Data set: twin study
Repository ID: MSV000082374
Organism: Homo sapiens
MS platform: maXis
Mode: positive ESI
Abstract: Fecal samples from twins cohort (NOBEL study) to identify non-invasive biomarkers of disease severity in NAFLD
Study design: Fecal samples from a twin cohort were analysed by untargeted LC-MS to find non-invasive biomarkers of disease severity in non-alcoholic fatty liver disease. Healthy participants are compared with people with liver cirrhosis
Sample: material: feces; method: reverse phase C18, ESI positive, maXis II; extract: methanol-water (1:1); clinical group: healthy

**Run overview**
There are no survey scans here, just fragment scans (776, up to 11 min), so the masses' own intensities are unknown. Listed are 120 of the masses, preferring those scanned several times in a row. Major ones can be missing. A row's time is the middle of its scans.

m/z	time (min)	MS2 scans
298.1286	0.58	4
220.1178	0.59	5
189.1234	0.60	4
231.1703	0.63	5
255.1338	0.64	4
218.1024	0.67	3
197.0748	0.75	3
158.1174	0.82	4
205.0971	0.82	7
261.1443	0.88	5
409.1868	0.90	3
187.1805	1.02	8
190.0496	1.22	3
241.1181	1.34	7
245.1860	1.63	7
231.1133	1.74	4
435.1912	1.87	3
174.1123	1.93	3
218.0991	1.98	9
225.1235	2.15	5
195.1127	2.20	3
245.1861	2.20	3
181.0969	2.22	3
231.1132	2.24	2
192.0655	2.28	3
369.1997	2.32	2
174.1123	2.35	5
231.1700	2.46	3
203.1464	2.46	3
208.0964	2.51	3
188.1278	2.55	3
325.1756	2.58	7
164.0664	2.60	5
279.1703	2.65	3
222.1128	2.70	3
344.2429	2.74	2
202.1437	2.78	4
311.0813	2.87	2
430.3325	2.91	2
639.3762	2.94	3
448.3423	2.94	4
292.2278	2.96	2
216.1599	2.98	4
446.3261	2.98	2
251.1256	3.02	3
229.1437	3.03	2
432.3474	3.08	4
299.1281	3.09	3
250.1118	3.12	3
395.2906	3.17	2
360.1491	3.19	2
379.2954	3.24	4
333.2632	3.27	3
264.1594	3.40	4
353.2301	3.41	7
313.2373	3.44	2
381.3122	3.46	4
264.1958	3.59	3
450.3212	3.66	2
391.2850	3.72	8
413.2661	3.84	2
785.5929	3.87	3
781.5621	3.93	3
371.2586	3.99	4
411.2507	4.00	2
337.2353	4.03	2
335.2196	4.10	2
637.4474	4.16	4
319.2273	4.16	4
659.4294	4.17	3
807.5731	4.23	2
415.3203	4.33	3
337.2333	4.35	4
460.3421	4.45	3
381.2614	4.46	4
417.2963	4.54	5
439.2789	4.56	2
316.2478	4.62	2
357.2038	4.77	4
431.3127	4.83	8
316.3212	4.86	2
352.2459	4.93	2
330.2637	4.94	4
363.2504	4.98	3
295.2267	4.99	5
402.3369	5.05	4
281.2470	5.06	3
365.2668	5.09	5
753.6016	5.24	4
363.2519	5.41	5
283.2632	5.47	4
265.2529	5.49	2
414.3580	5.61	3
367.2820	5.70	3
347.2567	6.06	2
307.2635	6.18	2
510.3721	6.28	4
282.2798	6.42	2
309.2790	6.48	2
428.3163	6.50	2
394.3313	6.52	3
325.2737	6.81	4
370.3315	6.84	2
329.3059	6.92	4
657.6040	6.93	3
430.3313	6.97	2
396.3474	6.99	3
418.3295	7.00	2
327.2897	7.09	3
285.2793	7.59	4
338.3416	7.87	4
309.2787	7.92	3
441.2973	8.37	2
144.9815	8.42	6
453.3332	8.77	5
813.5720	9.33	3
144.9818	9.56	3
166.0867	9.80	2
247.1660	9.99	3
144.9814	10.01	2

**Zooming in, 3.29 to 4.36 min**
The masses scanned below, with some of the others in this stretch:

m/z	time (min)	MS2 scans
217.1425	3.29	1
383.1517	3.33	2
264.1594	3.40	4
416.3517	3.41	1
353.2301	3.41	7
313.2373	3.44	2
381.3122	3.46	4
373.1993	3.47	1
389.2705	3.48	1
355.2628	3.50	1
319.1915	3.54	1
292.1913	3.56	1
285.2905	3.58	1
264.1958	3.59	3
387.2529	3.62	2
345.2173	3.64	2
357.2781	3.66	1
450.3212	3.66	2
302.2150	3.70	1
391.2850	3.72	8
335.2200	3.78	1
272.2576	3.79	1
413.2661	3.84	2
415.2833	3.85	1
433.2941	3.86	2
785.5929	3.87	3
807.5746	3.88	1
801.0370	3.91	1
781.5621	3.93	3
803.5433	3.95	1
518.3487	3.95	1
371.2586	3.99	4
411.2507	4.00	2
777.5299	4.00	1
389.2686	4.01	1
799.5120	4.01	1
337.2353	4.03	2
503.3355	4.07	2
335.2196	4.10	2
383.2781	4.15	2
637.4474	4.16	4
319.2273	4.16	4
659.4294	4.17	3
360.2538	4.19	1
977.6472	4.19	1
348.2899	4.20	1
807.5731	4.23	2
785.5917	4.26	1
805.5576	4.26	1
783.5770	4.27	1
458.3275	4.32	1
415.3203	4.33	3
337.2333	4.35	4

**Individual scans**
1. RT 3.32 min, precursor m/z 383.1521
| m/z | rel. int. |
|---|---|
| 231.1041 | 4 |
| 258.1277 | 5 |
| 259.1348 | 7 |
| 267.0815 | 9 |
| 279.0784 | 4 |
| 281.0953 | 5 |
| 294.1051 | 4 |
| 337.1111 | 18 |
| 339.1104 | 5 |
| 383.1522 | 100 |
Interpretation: C22H24ClN2O2+; most likely C22H23ClN2O2 as [M+H]+. No structure assigned.
Peak formulas, by exact mass:
  m/z 383.1522 C22H24ClN2O2+ precursor
  m/z 337.1111 C20H18ClN2O+ (C2H6O lost)
  m/z 294.1051 C19H17ClN+ (C3H7NO2 lost)
  m/z 281.0953 C18H16ClN+•
  m/z 279.0784 C18H14ClN+•
  m/z 267.0815 C17H14ClN+•
  m/z 259.1348 C19H17N+•
  m/z 258.1277 C19H16N+
  m/z 231.1041 C17H13N+•

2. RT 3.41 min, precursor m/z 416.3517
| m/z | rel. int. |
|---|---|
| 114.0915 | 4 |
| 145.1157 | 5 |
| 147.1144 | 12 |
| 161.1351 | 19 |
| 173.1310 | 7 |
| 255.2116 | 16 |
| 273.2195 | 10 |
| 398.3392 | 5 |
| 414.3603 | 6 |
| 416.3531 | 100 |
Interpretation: Composition C27H46NO2+; not identified further.

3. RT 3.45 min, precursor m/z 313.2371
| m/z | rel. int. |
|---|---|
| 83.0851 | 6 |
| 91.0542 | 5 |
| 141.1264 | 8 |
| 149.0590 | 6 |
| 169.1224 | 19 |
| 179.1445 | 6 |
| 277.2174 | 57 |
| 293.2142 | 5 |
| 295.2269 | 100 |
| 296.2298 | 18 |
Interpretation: C18H33O4+; most likely C18H32O4 as [M+H]+. No structure assigned.
Peak formulas, by exact mass:
  m/z 295.2269 C18H31O3+ (H2O lost)
  m/z 169.1224 C10H17O2+
  m/z 149.0590 C9H9O2+
  m/z 141.1264 C9H17O+
  m/z 91.0542 C7H7+
  m/z 83.0851 C6H11+

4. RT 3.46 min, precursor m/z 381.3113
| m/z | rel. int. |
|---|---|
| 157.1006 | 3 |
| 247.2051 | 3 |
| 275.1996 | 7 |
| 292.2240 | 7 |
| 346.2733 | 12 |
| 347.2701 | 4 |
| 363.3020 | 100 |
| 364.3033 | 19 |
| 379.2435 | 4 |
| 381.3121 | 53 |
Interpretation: C22H41N2O3+; most likely C22H40N2O3 as [M+H]+. No structure assigned.
Peak formulas, by exact mass:
  m/z 381.3121 C22H41N2O3+ precursor
  m/z 363.3020 C22H39N2O2+ (H2O lost)
  m/z 346.2733 C22H36NO2+ (H2O + NH3 lost)
  m/z 292.2240 C18H30NO2+ (C4H11NO lost)

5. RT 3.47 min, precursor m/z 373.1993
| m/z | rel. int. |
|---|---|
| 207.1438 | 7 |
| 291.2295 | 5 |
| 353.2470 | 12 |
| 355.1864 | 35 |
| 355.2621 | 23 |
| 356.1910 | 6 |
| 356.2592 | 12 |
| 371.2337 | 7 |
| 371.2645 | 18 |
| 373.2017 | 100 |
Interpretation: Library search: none. No formula scored well. Precursor loses H2O to 355.1864.

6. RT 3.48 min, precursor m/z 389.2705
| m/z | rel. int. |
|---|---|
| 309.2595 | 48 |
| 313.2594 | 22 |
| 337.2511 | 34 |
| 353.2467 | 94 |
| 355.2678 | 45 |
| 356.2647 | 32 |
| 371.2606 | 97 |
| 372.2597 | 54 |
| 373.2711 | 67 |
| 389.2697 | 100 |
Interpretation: C24H37O4+; most likely C24H36O4 as [M+H]+. No structure assigned.

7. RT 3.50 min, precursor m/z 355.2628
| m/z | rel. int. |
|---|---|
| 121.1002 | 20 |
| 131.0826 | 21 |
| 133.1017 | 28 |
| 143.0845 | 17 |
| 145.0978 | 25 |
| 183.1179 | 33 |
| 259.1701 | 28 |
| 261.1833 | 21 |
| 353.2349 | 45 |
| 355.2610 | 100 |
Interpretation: Ion formula probably C24H35O2+.

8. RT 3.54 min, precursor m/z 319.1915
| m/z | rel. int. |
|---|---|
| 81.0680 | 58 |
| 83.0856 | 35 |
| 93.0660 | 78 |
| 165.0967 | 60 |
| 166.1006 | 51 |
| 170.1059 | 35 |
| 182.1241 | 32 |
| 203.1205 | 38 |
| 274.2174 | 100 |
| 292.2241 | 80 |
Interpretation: Ion formula probably C19H27O4+. A better scan would help confirm this. Some main peaks are unassigned, so the spectrum may be mixed.

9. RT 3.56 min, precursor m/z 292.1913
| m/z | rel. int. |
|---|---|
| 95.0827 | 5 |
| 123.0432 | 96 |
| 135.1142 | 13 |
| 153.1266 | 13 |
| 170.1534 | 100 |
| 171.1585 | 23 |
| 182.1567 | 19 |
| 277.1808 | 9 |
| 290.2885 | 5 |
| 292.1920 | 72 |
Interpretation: [M+H]+ of C17H25NO3; best candidate, uncertain: N-[(3,4-dihydroxyphenyl)methyl]-8-methylnon-6-enamide, CC(C)C=CCCCCC(=O)NCc1ccc(O)c(O)c1.
Peak formulas, by exact mass:
  m/z 292.1920 C17H26NO3+ precursor
  m/z 170.1534 C10H20NO+
  m/z 153.1266 C10H17O+
  m/z 123.0432 C7H7O2+
Ranked candidates for C17H25NO3 [M+H]+:
  N-[(3,4-dihydroxyphenyl)methyl]-8-methylnon-6-enamide, CC(C)C=CCCCCC(=O)NCc1ccc(O)c(O)c1 0.55
  not listed 0.45

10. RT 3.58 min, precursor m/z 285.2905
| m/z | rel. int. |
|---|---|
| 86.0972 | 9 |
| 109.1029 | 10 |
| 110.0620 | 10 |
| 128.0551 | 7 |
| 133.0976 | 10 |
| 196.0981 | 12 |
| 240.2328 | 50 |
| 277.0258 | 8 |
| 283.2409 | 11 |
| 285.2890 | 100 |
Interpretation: C17H37N2O+; most likely C17H36N2O as [M+H]+. No structure assigned.

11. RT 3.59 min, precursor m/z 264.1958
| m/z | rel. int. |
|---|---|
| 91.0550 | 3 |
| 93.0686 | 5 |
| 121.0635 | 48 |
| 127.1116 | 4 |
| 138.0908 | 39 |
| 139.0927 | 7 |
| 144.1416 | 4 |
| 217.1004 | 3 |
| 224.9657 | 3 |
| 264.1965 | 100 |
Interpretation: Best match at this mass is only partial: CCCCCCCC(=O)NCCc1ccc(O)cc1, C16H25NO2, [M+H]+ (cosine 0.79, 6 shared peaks). Formula candidates: C16H26NO2+, score 0.65. Top candidate: [M+H]+ of C16H25NO2. Assuming C16H26NO2+: peaks explained: 138.0908 C8H12NO+, 127.1116 C8H15O+, 121.0635 C8H9O+, 93.0686 C7H9+, 91.0550 C7H7+.

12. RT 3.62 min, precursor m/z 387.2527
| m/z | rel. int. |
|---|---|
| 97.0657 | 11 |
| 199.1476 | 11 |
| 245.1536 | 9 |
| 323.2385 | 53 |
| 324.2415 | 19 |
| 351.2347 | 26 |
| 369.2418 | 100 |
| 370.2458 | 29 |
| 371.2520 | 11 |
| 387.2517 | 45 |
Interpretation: C24H35O4+; most likely C24H34O4 as [M+H]+. No structure assigned. A better scan would help confirm this.
Peak formulas, by exact mass:
  m/z 387.2517 C24H35O4+ precursor
  m/z 369.2418 C24H33O3+ (H2O lost)
  m/z 245.1536 C16H21O2+
  m/z 199.1476 C15H19+
  m/z 97.0657 C6H9O+
Ranked candidates for C24H34O4 [M+H]+:
  1,7-Dioxo-5beta-chol-2-en-24-oic acid, CC(CCC(=O)O)C1CCC2C3C(=O)CC4CC=CC(=O)C4(C)C3CCC12C 0.06
  7,12-Dioxochol-5-en-24-oic Acid, CC(CCC(=O)O)C1CCC2C3C(=O)C=C4CCCCC4(C)C3CC(=O)C12C 0.04
  3,12-Dioxochol-4-en-24-oic Acid, CC(CCC(=O)O)C1CCC2C3CCC4=CC(=O)CCC4(C)C3CC(=O)C12C 0.04
  not listed 0.86

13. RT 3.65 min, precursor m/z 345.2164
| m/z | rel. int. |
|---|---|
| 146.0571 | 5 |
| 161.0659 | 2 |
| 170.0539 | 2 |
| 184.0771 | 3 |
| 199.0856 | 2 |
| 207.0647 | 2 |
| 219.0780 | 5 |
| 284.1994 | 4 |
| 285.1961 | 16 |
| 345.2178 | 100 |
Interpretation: C20H29N2O3+; most likely C20H28N2O3 as [M+H]+. No structure assigned. A better scan would help confirm this.
Peak formulas, by exact mass:
  m/z 345.2178 C20H29N2O3+ precursor
  m/z 285.1961 C18H25N2O+ (C2H4O2 lost)
  m/z 284.1994 C19H26NO+ (CH3NO2 lost)
  m/z 199.0856 C12H11N2O+

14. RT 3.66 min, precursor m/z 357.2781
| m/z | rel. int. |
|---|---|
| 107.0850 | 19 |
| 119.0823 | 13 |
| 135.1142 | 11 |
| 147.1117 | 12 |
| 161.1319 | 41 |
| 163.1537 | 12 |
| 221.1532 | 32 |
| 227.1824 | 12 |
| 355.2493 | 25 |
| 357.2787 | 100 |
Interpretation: Composition C24H37O2+; not identified further.

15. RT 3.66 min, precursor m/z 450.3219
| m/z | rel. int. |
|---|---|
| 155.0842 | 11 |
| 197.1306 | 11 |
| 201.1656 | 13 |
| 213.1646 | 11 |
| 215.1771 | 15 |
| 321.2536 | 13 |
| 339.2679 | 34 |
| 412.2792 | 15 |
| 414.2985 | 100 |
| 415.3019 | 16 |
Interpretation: [M+H]+ of C26H43NO5: Glycoursodeoxycholic acid, CC(CCC(=O)NCC(=O)O)C1CCC2C3C(O)CC4CC(O)CCC4(C)C3CCC12C, or an isomer much like it.
Peak formulas, by exact mass:
  m/z 414.2985 C26H40NO3+ (2 H2O lost)
  m/z 339.2679 C24H35O+
  m/z 215.1771 C16H23+
  m/z 213.1646 C16H21+
  m/z 197.1306 C15H17+
  m/z 155.0842 C12H11+

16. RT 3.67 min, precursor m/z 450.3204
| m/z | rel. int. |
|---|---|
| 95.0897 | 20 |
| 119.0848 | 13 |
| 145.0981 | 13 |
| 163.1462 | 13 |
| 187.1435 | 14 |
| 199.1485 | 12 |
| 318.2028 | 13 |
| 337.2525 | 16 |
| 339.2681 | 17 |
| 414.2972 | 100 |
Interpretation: Composition C26H44NO5+; not identified further.
Peak formulas, by exact mass:
  m/z 414.2972 C26H40NO3+ (2 H2O lost)
  m/z 339.2681 C24H35O+
  m/z 337.2525 C24H33O+
  m/z 199.1485 C15H19+
  m/z 119.0848 C9H11+
Ranked candidates for C26H43NO5 [M+H]+:
  glycodeoxycholic acid, CC(CCC(=O)NCC(=O)O)C1CCC2C3CCC4CC(O)CCC4(C)C3CC(O)C12C 0.22
  not listed 0.78

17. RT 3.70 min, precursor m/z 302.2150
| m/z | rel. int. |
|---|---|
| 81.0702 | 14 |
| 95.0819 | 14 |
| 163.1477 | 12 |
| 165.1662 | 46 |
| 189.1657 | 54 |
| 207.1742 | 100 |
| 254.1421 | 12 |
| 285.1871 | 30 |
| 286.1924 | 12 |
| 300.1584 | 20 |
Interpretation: Ion formula probably C16H32NO2S+.
Peak formulas, by exact mass:
  m/z 285.1871 C16H29O2S+ (NH3 lost)
  m/z 207.1742 C14H23O+
  m/z 189.1657 C11H25S+
  m/z 163.1477 C12H19+
  m/z 81.0702 C6H9+

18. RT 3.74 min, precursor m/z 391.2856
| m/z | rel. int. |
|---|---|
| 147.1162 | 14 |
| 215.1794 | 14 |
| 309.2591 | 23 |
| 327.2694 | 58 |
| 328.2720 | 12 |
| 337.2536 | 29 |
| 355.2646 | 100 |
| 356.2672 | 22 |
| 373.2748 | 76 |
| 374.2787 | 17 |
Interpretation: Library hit: 12-Ketolithocholic acid; C24H38O4; [M+H]+; CC(CCC(=O)O)C1CCC2C3CCC4CC(O)CCC4(C)C3CC(=O)C12C.
Peak formulas, by exact mass:
  m/z 373.2748 C24H37O3+ (H2O lost)
  m/z 355.2646 C24H35O2+ (2 H2O lost)
  m/z 337.2536 C24H33O+ (3 H2O lost)
  m/z 327.2694 C23H35O+ (CH2O2 + H2O lost)
  m/z 215.1794 C16H23+
  m/z 147.1162 C11H15+

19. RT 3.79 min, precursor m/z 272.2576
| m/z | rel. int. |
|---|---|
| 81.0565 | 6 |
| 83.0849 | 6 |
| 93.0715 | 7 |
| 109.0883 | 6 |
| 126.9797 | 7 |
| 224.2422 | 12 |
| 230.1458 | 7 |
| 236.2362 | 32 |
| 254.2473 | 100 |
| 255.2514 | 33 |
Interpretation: Composition C16H34NO2+; not identified further. A better scan would help confirm this.
Peak formulas, by exact mass:
  m/z 254.2473 C16H32NO+ (H2O lost)
  m/z 236.2362 C16H30N+ (2 H2O lost)
  m/z 83.0849 C6H11+

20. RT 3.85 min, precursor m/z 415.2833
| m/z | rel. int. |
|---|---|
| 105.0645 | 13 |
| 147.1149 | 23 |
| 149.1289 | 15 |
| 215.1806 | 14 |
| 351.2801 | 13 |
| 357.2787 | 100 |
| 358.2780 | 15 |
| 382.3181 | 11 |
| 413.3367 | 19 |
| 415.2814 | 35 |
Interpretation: Ion formula probably C24H40NaO4+.
Peak formulas, by exact mass:
  m/z 415.2814 C24H40NaO4+ precursor
  m/z 357.2787 C24H37O2+
Ranked candidates for C24H40O4 [M+Na]+:
  Deoxycholic acid, CC(CCC(=O)O)C1CCC2C3CCC4CC(O)CCC4(C)C3CC(O)C12C 0.07
  ChenoDeoxyCholic acid, CC(CCC(=O)O)C1CCC2C3C(O)CC4CC(O)CCC4(C)C3CCC12C 0.03
  not listed 0.90

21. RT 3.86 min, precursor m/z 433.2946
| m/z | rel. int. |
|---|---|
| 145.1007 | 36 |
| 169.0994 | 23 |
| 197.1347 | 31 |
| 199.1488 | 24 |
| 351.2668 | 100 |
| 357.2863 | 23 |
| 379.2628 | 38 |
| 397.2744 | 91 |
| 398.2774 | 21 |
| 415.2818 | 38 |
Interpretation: Composition C26H41O5+; not identified further.
Peak formulas, by exact mass:
  m/z 415.2818 C26H39O4+ (H2O lost)
  m/z 397.2744 C26H37O3+ (2 H2O lost)
  m/z 379.2628 C26H35O2+ (3 H2O lost)
  m/z 351.2668 C25H35O+
  m/z 199.1488 C15H19+
  m/z 169.0994 C13H13+
  m/z 145.1007 C11H13+
Ranked candidates:
  CCC1C(=O)C2C3CCC(C(C)CCC(=O)O)C3(C)CC(=O)C2C2(C)CCC(O)CC12 as [M+H]+ 0.06
  CC(CCC(=O)OCCO)C1CCC2C3C(O)CC4CC(O)CCC4(C)C3CC(=O)C12C as [M+H-H2O]+ 0.04
  not listed 0.90

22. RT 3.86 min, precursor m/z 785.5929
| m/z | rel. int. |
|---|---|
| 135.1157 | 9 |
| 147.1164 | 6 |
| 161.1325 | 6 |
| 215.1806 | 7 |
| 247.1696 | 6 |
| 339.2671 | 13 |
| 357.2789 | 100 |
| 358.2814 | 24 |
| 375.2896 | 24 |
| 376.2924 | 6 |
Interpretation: Composition C48H81O8+; not identified further.
Peak formulas, by exact mass:
  m/z 375.2896 C24H39O3+
  m/z 357.2789 C24H37O2+
  m/z 339.2671 C24H35O+
  m/z 247.1696 C16H23O2+
  m/z 161.1325 C12H17+
  m/z 147.1164 C11H15+
  m/z 135.1157 C10H15+

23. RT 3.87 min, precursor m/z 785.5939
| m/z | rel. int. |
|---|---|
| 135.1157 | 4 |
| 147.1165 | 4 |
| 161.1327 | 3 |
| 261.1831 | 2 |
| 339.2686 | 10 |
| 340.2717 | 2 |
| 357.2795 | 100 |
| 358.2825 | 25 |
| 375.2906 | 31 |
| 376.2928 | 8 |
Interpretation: Composition C48H81O8+; not identified further.
Peak formulas, by exact mass:
  m/z 375.2906 C24H39O3+
  m/z 357.2795 C24H37O2+
  m/z 339.2686 C24H35O+
  m/z 135.1157 C10H15+

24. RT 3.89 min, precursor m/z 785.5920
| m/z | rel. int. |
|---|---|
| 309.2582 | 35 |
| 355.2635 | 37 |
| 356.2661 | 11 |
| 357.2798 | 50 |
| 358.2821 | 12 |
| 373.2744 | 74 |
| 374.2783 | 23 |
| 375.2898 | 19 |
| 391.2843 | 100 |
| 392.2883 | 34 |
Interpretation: Ion formula probably C48H81O8+.
Peak formulas, by exact mass:
  m/z 391.2843 C24H39O4+
  m/z 375.2898 C24H39O3+
  m/z 373.2744 C24H37O3+
  m/z 357.2798 C24H37O2+
  m/z 355.2635 C24H35O2+
  m/z 309.2582 C23H33+

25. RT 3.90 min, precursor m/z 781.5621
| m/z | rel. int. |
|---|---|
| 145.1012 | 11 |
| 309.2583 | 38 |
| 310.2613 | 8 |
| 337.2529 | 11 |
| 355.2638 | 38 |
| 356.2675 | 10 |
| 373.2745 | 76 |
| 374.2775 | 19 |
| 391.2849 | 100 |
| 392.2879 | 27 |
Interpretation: Composition C48H77O8+; not identified further.
Peak formulas, by exact mass:
  m/z 391.2849 C24H39O4+
  m/z 373.2745 C24H37O3+
  m/z 355.2638 C24H35O2+
  m/z 337.2529 C24H33O+
  m/z 309.2583 C23H33+
  m/z 145.1012 C11H13+

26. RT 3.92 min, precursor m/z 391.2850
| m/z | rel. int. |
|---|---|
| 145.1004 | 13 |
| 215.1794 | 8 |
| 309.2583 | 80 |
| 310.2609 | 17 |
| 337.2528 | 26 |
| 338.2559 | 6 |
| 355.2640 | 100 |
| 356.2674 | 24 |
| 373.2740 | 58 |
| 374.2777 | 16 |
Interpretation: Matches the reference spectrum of 12-Ketolithocholic acid. Formula C24H38O4, ion [M+H]+, structure CC(CCC(=O)O)C1CCC2C3CCC4CC(O)CCC4(C)C3CC(=O)C12C.
Peak formulas, by exact mass:
  m/z 373.2740 C24H37O3+ (H2O lost)
  m/z 355.2640 C24H35O2+ (2 H2O lost)
  m/z 337.2528 C24H33O+ (3 H2O lost)
  m/z 309.2583 C23H33+
  m/z 215.1794 C16H23+
  m/z 145.1004 C11H13+

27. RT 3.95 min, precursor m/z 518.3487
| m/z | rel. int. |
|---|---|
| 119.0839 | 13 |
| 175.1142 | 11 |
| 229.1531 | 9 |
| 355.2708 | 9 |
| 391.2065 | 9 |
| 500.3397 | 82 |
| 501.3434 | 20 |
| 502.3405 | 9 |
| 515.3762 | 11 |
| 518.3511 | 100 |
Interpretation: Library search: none. Formula candidates: C27H52NO6S+, score 0.30.

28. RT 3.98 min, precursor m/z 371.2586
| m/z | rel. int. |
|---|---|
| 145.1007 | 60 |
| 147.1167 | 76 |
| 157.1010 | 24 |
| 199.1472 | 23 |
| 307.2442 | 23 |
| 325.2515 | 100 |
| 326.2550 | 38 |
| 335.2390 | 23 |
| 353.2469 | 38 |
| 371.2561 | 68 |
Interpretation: Composition C24H35O3+; not identified further.
Peak formulas, by exact mass:
  m/z 371.2561 C24H35O3+ precursor
  m/z 353.2469 C24H33O2+ (H2O lost)
  m/z 325.2515 C23H33O+ (CH2O2 lost)
  m/z 199.1472 C15H19+
  m/z 157.1010 C12H13+
  m/z 147.1167 C11H15+
  m/z 145.1007 C11H13+

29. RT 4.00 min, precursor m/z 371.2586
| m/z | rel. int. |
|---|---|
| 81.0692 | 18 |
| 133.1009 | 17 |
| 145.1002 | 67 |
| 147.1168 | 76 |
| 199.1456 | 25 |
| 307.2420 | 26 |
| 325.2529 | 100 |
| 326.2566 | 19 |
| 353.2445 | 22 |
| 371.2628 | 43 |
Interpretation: Composition C24H35O3+; not identified further.
Peak formulas, by exact mass:
  m/z 353.2445 C24H33O2+ (H2O lost)
  m/z 325.2529 C23H33O+ (CH2O2 lost)
  m/z 307.2420 C23H31+ (CH2O2 + H2O lost)
  m/z 147.1168 C11H15+
  m/z 145.1002 C11H13+
  m/z 133.1009 C10H13+
  m/z 81.0692 C6H9+

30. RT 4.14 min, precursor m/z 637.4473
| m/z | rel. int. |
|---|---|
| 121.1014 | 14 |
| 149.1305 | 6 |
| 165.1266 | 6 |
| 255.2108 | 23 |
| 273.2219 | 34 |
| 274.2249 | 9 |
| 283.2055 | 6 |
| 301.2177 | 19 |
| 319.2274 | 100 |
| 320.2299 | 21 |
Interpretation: Composition C40H61O6+; not identified further.
Peak formulas, by exact mass:
  m/z 319.2274 C20H31O3+
  m/z 283.2055 C20H27O+
  m/z 273.2219 C19H29O+
  m/z 255.2108 C19H27+
  m/z 165.1266 C11H17O+
  m/z 121.1014 C9H13+

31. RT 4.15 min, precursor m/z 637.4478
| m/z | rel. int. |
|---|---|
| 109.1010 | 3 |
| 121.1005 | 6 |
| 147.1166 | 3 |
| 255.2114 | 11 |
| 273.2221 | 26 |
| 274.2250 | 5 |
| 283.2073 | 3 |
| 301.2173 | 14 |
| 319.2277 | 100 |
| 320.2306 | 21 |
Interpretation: Composition C40H61O6+; not identified further.
Peak formulas, by exact mass:
  m/z 319.2277 C20H31O3+
  m/z 301.2173 C20H29O2+
  m/z 273.2221 C19H29O+
  m/z 255.2114 C19H27+
  m/z 121.1005 C9H13+

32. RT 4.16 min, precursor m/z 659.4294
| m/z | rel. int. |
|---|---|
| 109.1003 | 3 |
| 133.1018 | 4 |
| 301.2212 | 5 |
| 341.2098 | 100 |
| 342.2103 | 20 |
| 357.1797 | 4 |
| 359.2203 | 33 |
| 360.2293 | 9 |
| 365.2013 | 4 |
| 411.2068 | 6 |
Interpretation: Composition C40H60NaO6+; not identified further.
Peak formulas, by exact mass:
  m/z 357.1797 C23H26NaO2+

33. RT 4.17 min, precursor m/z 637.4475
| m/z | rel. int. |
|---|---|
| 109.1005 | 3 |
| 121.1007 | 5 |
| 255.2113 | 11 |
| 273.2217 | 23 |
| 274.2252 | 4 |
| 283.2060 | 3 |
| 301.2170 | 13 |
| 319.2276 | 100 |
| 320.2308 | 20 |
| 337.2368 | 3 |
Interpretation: Composition C40H61O6+; not identified further.
Peak formulas, by exact mass:
  m/z 319.2276 C20H31O3+
  m/z 301.2170 C20H29O2+
  m/z 273.2217 C19H29O+
  m/z 255.2113 C19H27+
  m/z 121.1007 C9H13+

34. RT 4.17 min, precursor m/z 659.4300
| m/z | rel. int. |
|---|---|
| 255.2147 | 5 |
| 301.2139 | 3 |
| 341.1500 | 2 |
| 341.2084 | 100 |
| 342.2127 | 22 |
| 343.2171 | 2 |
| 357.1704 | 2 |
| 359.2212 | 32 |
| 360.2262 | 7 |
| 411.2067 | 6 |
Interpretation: Composition C40H60NaO6+; not identified further.
Peak formulas, by exact mass:
  m/z 359.2212 C22H31O4+

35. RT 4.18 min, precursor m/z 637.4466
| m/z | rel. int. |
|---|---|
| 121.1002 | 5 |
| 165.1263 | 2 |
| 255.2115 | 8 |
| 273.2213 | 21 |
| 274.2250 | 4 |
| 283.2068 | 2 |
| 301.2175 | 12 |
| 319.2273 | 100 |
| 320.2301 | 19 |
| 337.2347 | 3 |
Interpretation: Composition C40H61O6+; not identified further.
Peak formulas, by exact mass:
  m/z 319.2273 C20H31O3+
  m/z 273.2213 C19H29O+
  m/z 255.2115 C19H27+
  m/z 121.1002 C9H13+

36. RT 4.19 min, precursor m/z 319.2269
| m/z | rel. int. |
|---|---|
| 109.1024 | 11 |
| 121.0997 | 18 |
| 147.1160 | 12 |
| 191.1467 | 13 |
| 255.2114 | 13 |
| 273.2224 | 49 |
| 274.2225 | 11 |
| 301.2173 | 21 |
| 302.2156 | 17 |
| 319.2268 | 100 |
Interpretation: Composition C20H31O3+; not identified further.
Peak formulas, by exact mass:
  m/z 319.2268 C20H31O3+ precursor
  m/z 301.2173 C20H29O2+ (H2O lost)
  m/z 273.2224 C19H29O+ (CH2O2 lost)
  m/z 255.2114 C19H27+ (CH2O2 + H2O lost)
  m/z 147.1160 C11H15+
  m/z 121.0997 C9H13+

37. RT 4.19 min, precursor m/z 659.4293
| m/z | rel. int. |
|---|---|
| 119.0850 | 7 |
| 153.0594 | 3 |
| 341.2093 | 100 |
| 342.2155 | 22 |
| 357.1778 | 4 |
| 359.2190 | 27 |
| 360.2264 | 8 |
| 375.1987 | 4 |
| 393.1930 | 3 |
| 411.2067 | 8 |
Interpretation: Composition C40H60NaO6+; not identified further.
Peak formulas, by exact mass:
  m/z 119.0850 C9H11+

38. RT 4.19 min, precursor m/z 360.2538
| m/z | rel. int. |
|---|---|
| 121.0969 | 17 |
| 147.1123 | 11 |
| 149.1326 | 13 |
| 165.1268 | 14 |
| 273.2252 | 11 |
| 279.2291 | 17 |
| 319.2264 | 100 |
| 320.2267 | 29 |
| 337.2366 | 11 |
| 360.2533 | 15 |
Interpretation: Ion formula probably C22H34NO3+.
Peak formulas, by exact mass:
  m/z 360.2533 C22H34NO3+ precursor
  m/z 319.2264 C20H31O3+ (C2H3N lost)
  m/z 279.2291 C18H31O2+ (C4H3NO lost)
  m/z 165.1268 C11H17O+
  m/z 149.1326 C11H17+

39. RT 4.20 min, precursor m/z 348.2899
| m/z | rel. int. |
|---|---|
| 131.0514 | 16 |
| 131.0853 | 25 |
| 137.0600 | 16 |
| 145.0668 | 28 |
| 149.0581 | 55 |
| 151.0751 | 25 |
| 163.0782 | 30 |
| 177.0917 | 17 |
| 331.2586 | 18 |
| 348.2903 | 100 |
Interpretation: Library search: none. No formula scored well. Low-mass fragments fit 131.0853 C10H11+.

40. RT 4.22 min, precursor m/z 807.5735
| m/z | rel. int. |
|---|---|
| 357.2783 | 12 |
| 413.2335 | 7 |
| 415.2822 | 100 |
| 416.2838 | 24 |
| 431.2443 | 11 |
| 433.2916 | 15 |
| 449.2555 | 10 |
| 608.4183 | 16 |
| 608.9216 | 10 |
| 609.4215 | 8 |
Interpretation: Composition C48H80NaO8+; not identified further.
Peak formulas, by exact mass:
  m/z 431.2443 C25H35O6+
  m/z 413.2335 C25H33O5+
  m/z 357.2783 C24H37O2+

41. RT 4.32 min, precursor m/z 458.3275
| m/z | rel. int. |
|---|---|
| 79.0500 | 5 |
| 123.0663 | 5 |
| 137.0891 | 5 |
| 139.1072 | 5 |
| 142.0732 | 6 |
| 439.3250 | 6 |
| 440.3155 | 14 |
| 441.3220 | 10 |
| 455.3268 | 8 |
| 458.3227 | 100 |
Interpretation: Ion formula probably C28H44NO4+.

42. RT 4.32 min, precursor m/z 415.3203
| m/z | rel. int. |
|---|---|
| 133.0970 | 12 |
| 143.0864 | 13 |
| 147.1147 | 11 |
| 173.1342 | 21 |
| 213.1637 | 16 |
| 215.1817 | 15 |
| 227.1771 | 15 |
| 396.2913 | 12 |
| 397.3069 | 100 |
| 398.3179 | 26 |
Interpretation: Composition C27H43O3+; not identified further.
Peak formulas, by exact mass:
  m/z 398.3179 C27H42O2+•
  m/z 397.3069 C27H41O2+ (H2O lost)
  m/z 227.1771 C17H23+
  m/z 213.1637 C16H21+

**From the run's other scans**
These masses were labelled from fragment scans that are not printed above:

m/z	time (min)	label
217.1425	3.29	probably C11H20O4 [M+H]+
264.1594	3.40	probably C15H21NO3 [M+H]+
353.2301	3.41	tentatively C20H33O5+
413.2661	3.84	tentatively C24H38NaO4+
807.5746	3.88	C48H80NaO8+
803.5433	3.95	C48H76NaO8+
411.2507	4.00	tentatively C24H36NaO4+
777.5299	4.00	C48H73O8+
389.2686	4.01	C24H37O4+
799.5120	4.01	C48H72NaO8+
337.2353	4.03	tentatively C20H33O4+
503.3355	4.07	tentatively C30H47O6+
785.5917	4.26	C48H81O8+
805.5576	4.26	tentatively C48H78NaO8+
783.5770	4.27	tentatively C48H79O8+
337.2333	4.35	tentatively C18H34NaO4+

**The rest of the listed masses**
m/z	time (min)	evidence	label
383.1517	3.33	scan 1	probably C22H23ClN2O2 [M+H]+
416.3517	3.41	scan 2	probably C27H46NO2+
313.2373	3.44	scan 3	probably C18H32O4 [M+H]+
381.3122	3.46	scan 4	probably C22H40N2O3 [M+H]+
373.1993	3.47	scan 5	no label
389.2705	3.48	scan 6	probably C24H36O4 [M+H]+
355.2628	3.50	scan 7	tentatively C24H35O2+
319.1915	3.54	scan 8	tentatively C19H27O4+ (the spectrum may be mixed)
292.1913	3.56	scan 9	tentatively N-[(3,4-dihydroxyphenyl)methyl]-8-methylnon-6-enamide, C17H25NO3 [M+H]+
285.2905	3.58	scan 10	probably C17H36N2O [M+H]+
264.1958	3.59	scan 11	no label
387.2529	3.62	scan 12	probably C24H34O4 [M+H]+
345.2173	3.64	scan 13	probably C20H28N2O3 [M+H]+
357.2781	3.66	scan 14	probably C24H37O2+
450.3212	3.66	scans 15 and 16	Glycoursodeoxycholic acid or an isomer, C26H43NO5 [M+H]+
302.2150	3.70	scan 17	tentatively C16H32NO2S+
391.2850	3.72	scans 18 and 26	putatively 12-Ketolithocholic acid, C24H38O4 [M+H]+
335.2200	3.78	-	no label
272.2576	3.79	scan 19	probably C16H34NO2+
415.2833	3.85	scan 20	tentatively C24H40NaO4+
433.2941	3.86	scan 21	C26H41O5+
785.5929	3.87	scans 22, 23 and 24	C48H81O8+
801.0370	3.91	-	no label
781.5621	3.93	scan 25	C48H77O8+
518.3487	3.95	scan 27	no label
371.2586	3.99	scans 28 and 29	C24H35O3+
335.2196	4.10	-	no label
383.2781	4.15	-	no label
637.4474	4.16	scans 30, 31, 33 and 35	C40H61O6+
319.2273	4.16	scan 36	C20H31O3+
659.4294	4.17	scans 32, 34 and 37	C40H60NaO6+
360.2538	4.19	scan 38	tentatively C22H34NO3+
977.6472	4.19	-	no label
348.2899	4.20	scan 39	no label
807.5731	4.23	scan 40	C48H80NaO8+
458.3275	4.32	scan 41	tentatively C28H44NO4+
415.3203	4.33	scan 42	C27H43O3+